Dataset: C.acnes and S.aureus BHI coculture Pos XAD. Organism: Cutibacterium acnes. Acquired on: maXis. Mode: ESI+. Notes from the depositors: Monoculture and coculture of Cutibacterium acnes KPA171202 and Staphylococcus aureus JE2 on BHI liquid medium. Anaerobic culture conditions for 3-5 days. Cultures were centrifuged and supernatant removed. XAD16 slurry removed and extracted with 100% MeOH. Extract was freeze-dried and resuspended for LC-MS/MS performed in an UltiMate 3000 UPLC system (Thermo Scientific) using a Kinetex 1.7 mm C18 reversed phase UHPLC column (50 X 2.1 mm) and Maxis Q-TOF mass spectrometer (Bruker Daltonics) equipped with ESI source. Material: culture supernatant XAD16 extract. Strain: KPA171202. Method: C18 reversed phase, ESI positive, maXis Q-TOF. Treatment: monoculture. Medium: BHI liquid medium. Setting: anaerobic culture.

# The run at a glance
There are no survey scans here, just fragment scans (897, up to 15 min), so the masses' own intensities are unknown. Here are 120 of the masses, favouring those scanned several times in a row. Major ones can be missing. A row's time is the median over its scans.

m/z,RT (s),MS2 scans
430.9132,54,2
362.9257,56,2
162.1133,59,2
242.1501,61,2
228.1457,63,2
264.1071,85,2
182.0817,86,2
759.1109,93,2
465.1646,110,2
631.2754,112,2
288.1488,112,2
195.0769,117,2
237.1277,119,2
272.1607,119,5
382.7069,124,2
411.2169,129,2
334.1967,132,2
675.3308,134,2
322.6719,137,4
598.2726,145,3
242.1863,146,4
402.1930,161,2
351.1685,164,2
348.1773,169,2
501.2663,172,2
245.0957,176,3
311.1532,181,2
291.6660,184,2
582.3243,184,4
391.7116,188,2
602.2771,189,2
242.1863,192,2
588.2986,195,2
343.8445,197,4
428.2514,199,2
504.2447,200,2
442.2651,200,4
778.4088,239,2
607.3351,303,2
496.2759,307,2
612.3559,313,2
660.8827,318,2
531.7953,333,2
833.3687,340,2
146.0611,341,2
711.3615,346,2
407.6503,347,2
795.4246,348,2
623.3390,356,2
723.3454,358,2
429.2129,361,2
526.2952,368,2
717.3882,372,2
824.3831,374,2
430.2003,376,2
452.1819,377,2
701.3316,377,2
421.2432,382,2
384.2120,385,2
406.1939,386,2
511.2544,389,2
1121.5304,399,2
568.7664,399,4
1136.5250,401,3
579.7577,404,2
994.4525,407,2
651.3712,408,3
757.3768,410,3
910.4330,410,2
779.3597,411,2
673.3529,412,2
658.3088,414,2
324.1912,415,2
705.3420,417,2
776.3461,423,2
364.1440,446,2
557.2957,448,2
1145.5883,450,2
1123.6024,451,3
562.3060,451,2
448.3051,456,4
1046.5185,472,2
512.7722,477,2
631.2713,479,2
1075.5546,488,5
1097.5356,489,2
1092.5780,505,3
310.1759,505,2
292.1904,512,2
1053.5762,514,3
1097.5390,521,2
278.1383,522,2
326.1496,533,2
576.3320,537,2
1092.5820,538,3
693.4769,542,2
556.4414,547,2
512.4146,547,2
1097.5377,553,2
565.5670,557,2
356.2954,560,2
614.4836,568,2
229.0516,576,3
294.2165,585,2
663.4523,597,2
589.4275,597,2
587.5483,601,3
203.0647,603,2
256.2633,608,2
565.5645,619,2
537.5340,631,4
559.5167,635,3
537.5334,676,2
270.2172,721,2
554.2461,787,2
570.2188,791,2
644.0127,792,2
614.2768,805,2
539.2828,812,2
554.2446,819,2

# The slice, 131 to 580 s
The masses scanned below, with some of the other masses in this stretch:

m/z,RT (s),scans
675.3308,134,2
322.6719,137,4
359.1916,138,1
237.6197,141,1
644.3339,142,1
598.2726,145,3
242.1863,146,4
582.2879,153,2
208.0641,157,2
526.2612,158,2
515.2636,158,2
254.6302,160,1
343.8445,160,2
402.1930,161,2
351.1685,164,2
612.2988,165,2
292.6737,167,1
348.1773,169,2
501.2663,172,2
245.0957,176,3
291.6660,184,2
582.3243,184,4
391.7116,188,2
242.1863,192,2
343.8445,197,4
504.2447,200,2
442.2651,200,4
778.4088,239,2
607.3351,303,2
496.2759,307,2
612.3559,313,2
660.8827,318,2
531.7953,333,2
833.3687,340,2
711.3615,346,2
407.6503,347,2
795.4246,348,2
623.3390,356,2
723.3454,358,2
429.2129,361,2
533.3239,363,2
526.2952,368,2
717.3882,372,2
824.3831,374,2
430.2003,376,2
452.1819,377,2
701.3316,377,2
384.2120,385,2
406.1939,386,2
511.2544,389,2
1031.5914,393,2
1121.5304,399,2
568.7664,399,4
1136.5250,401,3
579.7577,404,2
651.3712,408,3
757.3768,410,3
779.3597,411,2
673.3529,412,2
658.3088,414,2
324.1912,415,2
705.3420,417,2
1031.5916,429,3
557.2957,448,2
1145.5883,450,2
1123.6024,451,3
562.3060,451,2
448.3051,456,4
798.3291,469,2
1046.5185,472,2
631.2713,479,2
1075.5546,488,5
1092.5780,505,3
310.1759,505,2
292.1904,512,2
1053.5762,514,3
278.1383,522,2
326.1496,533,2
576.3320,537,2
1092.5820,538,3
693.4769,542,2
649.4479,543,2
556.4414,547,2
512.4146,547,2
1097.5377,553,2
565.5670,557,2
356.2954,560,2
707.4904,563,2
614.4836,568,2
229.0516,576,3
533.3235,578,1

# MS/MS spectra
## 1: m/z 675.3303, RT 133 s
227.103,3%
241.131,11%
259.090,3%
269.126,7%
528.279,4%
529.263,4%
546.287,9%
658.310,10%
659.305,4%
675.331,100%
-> Likely formula C27H46N8O12 ([M+H]+, ion C27H47N8O12+).
Possible structures for C27H46N8O12 [M+H]+ (probability): CC(C)CC(NC(=O)C(CCC(=O)O)NC(=O)C(N)CCCN=C(N)N)C(=O)NC(CCC(=O)O)C(=O)NC(CCC(=O)O)C(=O)O: 0.16; CCC(C)C(NC(=O)C(CCC(=O)O)NC(=O)C(N)CCCNC(=N)N)C(=O)NC(CCC(=O)O)C(=O)NC(CCC(=O)O)C(=O)O (in silico): 0.05; none of these: 0.79

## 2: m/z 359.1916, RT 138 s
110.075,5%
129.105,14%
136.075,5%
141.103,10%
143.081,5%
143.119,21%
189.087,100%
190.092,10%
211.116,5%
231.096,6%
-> Small ions: 143.081 C6H11N2O2+, 141.103 C7H13N2O+.

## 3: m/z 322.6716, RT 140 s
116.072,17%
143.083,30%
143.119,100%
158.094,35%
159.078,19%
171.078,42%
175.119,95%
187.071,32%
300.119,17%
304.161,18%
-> Not annotated.

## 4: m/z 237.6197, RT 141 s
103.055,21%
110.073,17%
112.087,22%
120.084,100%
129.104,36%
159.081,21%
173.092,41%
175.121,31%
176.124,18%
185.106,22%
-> Not annotated.

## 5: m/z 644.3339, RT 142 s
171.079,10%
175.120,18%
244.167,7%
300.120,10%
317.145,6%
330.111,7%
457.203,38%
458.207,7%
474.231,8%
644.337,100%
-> Likely formula C26H45N9O10 ([M+H]+, ion C26H46N9O10+).

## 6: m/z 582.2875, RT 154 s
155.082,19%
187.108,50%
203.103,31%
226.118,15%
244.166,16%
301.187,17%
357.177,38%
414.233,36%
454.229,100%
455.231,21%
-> Likely formula C25H39N7O9 ([M+H]+, ion C25H40N7O9+).
Possible structures for C25H39N7O9 [M+H]+ (probability): CC(N)C(=O)NCC(=O)N1CCCC1C(=O)N1CC(O)CC1C(=O)NCC(=O)N1CCCC1C(=O)NC(C)C(=O)O (in silico): 0.16; none of these: 0.84

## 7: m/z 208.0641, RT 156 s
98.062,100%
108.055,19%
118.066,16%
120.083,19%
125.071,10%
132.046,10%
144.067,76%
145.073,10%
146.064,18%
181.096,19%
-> Best ion formula, uncertain: C7H14NO4S+. This scan alone may not settle the call.

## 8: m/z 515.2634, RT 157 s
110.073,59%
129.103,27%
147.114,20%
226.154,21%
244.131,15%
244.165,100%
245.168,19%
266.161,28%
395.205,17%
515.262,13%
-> Small ions: 129.103 C6H13N2O+.

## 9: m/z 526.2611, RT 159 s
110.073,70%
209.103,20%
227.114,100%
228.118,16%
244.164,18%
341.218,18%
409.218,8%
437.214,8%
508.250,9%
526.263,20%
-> Tentatively CC(C)CC(NC(=O)CNC(=O)C(N)CCC(=O)O)C(=O)NC(Cc1cnc[nH]1)C(=O)NC(C)C(=O)O or a related isomer (C22H35N7O8, [M+H]+). Likely class: Polypeptides.
Possible structures for C22H35N7O8 [M+H]+ (probability): CC(C)CC(NC(=O)CNC(=O)C(N)CCC(=O)O)C(=O)NC(Cc1cnc[nH]1)C(=O)NC(C)C(=O)O: 0.24; CCC(C)C(NC(=O)CNC(=O)C(N)CCC(=O)O)C(=O)NC(Cc1cnc[nH]1)C(=O)NC(C)C(=O)O (in silico): 0.03; none of these: 0.73

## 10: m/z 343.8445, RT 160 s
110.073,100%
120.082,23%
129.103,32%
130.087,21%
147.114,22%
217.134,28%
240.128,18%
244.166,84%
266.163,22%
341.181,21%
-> Small ions: 130.087 C6H12NO2+, 129.103 C6H13N2O+, 120.082 C8H10N+. Commonly read as 120.082 (phenylalanine immonium), though other structures fit.

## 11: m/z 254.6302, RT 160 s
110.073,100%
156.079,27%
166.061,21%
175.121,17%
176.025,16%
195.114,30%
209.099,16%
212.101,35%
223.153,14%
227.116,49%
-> No confident match or formula.

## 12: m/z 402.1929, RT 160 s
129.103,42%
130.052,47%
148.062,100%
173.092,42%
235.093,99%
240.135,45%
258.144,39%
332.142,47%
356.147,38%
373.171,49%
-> Small ions: 129.103 C6H13N2O+.

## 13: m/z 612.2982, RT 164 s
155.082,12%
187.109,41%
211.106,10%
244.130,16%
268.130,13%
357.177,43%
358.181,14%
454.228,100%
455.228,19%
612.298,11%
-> Best ion formula, uncertain: C26H42N7O10+.

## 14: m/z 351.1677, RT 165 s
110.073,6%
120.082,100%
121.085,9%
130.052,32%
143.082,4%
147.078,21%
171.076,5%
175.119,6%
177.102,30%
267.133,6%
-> Fragments: 177.102 C10H13N2O+, 175.119 C6H15N4O2+. Composition C16H23N4O5+; not identified further. Much of the strong signal is not assigned to this ion.

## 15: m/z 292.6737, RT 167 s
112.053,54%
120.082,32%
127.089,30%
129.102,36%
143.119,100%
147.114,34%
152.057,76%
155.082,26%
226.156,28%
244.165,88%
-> Unassigned.

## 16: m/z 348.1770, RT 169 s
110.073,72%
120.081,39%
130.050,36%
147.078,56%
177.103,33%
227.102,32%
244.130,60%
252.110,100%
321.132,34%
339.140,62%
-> Best ion formula, uncertain: C14H26N3O7+. The call may need more than this one scan.
Possible structures for C14H25N3O7 [M+H]+ (probability): Thr-Glu-Val, CC(C)C(NC(=O)C(CCC(=O)O)NC(=O)C(N)C(C)O)C(=O)O: 0.25; none of these: 0.75

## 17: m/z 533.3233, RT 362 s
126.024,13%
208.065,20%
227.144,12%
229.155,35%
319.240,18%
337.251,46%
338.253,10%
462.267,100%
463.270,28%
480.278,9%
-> Assigned ions: 462.267 C26H40NO4S+, 229.155 C11H21N2O3+, 208.065 C7H14NO4S+. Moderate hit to Taurocholic acid, CC(CCC(=O)NCCS(=O)(=O)O)C1CCC2C3C(O)CC4CC(O)CCC4(C)C3CC(O)C12C; C26H45NO7S as [M+NH4]+. The formula is firmer than the structure. (Steroids and steroid derivatives)

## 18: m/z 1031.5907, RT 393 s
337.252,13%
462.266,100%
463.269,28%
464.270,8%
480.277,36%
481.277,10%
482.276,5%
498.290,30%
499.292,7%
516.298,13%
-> Composition C52H91N2O14S2+; not identified further. Likely class: Steroids and steroid derivatives.

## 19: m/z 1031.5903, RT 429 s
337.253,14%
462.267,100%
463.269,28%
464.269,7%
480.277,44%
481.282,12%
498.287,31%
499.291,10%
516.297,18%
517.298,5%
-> Composition C52H91N2O14S2+; not identified further. Likely class: Steroids and steroid derivatives.

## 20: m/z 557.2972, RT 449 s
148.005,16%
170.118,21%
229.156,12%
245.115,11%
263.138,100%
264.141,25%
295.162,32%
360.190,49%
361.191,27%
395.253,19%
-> Likely formula C29H40N4O7 ([M+H]+, ion C29H41N4O7+). This scan alone may not settle the call.

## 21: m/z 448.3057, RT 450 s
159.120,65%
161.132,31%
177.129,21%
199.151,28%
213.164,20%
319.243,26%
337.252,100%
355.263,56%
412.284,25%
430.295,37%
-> Likely formula C26H41NO5 ([M+H]+, ion C26H42NO5+). Likely class: Steroids and steroid derivatives.

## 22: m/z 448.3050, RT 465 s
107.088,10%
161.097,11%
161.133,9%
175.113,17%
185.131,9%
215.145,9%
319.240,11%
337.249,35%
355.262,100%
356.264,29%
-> Best ion formula, uncertain: C26H42NO5+. Another ion of the same compound would help confirm this.

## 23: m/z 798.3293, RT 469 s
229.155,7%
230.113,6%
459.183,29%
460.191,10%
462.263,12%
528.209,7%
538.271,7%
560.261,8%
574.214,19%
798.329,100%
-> Likely formula C35H49N7O13 ([M+Na]+, ion C35H49N7NaO13+). Another ion of the same compound would help confirm this.

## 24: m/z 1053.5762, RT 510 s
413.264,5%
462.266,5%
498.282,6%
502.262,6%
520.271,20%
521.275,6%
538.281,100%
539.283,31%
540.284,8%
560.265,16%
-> Composition C52H90N2NaO14S2+; not identified further. Much of the strong signal is not assigned to this ion.

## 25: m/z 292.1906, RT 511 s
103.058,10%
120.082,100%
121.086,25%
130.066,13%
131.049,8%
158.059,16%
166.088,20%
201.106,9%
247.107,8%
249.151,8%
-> Composition C17H26NO3+; not identified further. This scan alone may not settle the call. Much of the strong signal is not assigned to this ion.

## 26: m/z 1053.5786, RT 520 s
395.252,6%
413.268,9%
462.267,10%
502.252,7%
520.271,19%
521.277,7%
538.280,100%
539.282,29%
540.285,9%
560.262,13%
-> Composition C52H90N2NaO14S2+; not identified further. Much of the strong signal is not assigned to this ion.

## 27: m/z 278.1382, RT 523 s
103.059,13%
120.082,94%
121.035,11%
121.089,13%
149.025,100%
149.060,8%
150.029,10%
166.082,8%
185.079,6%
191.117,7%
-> Likely formula C15H19NO4 ([M+H]+, ion C15H20NO4+). Likely class: Carboxylic acids and derivatives. This scan alone may not settle the call.

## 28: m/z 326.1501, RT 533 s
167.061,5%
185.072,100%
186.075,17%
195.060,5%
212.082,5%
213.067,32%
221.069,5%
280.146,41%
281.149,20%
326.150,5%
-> Neutral losses: CH2O2 to 280.146. Tentatively CC(C)CC(NC(=O)c1cc2c(cn1)[nH]c1ccccc12)C(=O)O or a related isomer (C18H19N3O3, [M+H]+). Likely class: Carboxylic acids and derivatives.

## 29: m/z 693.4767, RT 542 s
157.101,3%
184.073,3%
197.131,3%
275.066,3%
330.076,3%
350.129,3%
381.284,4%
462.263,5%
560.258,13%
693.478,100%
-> Best ion formula, uncertain: C34H70NaO12+. Another ion of the same compound would help confirm this.

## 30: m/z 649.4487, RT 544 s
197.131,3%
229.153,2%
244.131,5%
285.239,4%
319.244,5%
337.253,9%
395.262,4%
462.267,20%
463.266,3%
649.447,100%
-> Composition C32H66NaO11+; not identified further. Another ion of the same compound would help confirm this.

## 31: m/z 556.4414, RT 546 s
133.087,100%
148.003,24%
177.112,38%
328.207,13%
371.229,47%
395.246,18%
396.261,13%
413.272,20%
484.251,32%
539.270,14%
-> Likely formula C28H58O9 ([M+NH4]+, ion C28H62NO9+).

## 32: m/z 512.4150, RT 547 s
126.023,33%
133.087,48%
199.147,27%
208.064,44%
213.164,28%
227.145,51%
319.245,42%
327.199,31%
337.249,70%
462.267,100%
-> Best ion formula, uncertain: C26H58NO8+. This scan alone may not settle the call.

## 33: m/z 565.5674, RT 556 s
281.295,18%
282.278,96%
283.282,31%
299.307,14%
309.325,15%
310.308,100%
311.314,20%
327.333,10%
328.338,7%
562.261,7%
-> Composition C36H73N2O2+; not identified further. This scan alone may not settle the call.

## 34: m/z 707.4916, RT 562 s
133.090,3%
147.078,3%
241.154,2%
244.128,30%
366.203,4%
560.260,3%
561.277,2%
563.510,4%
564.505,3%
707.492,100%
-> Best ion formula, uncertain: C35H72NaO12+. Another ion of the same compound would help confirm this.

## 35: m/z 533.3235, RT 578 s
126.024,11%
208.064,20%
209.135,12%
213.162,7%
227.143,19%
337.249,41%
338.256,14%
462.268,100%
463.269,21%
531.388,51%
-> Taurocholic acid, CC(CCC(=O)NCCS(=O)(=O)O)C1CCC2C3C(O)CC4CC(O)CCC4(C)C3CC(O)C12C or a close isomer (C26H45NO7S, [M+NH4]+). Likely class: Steroids and steroid derivatives.
Possible structures for C26H45NO7S [M+NH4]+ (probability): Taurocholic acid, CC(CCC(=O)NCCS(=O)(=O)O)C1CCC2C3C(O)CC4CC(O)CCC4(C)C3CC(O)C12C: 0.48; CC1CC(O)CC2CC(O)C3C(CC(O)C4(C)C(C(C)CCC(=O)NCCS(=O)(=O)O)CCC34)C12: 0.11; CC(CCC(=O)NCCS(=O)(=O)O)C1CCC2C3(O)CCC4CC(O)CCC4(C)C3CC(O)C12C: 0.11; CC(CCC(=O)NCCS(=O)(=O)O)C1CCC2(O)C3C(O)CC4CC(O)CCC4(C)C3CCC12C: 0.05; CC(CCC(=O)NCCS(=O)(=O)O)C1CCC2C3CC(O)C4CC(O)CCC4(C)C3CC(O)C12C: 0.05; none of these: 0.20

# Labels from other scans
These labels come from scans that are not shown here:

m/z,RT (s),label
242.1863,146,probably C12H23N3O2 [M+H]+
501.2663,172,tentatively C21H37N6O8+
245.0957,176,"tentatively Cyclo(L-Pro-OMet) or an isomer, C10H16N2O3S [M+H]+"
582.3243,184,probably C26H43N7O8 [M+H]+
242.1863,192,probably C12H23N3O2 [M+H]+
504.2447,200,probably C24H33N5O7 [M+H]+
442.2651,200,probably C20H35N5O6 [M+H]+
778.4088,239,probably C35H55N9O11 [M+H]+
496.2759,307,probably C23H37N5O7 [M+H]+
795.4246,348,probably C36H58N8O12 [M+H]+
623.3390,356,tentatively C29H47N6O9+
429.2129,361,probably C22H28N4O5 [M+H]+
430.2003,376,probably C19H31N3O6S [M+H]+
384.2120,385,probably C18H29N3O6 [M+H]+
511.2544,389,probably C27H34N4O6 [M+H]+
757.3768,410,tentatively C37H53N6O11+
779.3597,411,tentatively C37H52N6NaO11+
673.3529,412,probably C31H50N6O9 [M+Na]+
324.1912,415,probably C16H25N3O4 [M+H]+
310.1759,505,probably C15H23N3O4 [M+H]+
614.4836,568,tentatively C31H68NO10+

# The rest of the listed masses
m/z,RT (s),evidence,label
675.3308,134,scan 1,probably C27H46N8O12 [M+H]+
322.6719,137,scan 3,unknown
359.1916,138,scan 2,unknown
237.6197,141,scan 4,unknown
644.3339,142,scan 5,probably C26H45N9O10 [M+H]+
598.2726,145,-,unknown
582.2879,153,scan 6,probably C25H39N7O9 [M+H]+
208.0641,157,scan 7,tentatively C7H14NO4S+
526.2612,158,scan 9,"tentatively CC(C)CC(NC(=O)CNC(=O)C(N)CCC(=O)O)C(=O)NC(Cc1cnc[nH]1)C(=O)NC(C)C(=O)O or an isomer, C22H35N7O8 [M+H]+"
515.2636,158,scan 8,unknown
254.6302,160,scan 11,unknown
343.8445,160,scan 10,unknown
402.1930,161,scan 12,unknown
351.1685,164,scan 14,probably C16H23N4O5+ (the spectrum may be mixed)
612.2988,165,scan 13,tentatively C26H42N7O10+
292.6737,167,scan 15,unknown
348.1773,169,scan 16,tentatively C14H26N3O7+
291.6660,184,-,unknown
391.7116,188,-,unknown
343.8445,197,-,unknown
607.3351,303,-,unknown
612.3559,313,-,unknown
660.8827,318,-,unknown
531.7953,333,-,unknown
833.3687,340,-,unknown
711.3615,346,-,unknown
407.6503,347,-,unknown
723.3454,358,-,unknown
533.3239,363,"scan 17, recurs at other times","tentatively Taurocholic acid or an isomer, C26H45NO7S [M+NH4]+ (perhaps background, or a peak's tail)"
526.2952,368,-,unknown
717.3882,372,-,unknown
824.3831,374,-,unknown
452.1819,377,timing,probably [M+Na]+ of the molecule that gives 430.2003 (C19H31N3O6S)
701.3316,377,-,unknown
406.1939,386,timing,probably [M+Na]+ of the molecule that gives 384.2120 (C18H29N3O6)
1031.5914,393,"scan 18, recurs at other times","C52H91N2O14S2+ (perhaps background, or a peak's tail)"
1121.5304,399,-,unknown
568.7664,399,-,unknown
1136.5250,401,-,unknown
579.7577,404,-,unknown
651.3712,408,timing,probably [M+H]+ of the molecule that gives 673.3529 (C31H50N6O9)
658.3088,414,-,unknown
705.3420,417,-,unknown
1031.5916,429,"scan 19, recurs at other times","C52H91N2O14S2+ (perhaps background, or a peak's tail)"
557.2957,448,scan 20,probably C29H40N4O7 [M+H]+
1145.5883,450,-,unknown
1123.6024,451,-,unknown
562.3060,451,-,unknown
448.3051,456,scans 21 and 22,probably C26H41NO5 [M+H]+
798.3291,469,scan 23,probably C35H49N7O13 [M+Na]+
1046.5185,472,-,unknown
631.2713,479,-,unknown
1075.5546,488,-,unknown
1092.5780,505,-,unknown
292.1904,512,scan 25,probably C17H26NO3+ (the spectrum may be mixed)
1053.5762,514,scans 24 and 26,probably C52H90N2NaO14S2+ (the spectrum may be mixed)
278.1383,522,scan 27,probably C15H19NO4 [M+H]+
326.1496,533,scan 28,"tentatively CC(C)CC(NC(=O)c1cc2c(cn1)[nH]c1ccccc12)C(=O)O or an isomer, C18H19N3O3 [M+H]+"
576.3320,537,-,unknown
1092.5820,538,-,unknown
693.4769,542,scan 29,tentatively C34H70NaO12+
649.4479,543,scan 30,probably C32H66NaO11+
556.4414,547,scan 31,probably C28H58O9 [M+NH4]+
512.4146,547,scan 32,tentatively C26H58NO8+
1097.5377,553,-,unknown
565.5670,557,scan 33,probably C36H73N2O2+
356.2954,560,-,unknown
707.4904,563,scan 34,tentatively C35H72NaO12+
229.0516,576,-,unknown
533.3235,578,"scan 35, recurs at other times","Taurocholic acid or an isomer, C26H45NO7S [M+NH4]+ (perhaps background, or a peak's tail)"

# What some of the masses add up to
- At 376 s, 2 masses probably come from one molecule, C19H31N3O6S: 430.2003 [M+H]+ and 452.1819 [M+Na]+.
- At 385 s, 2 masses probably come from one molecule, C18H29N3O6: 384.2120 [M+H]+ and 406.1939 [M+Na]+.
- At 412 s, 2 masses probably come from one molecule, C31H50N6O9: 673.3529 [M+Na]+ and 651.3712 [M+H]+.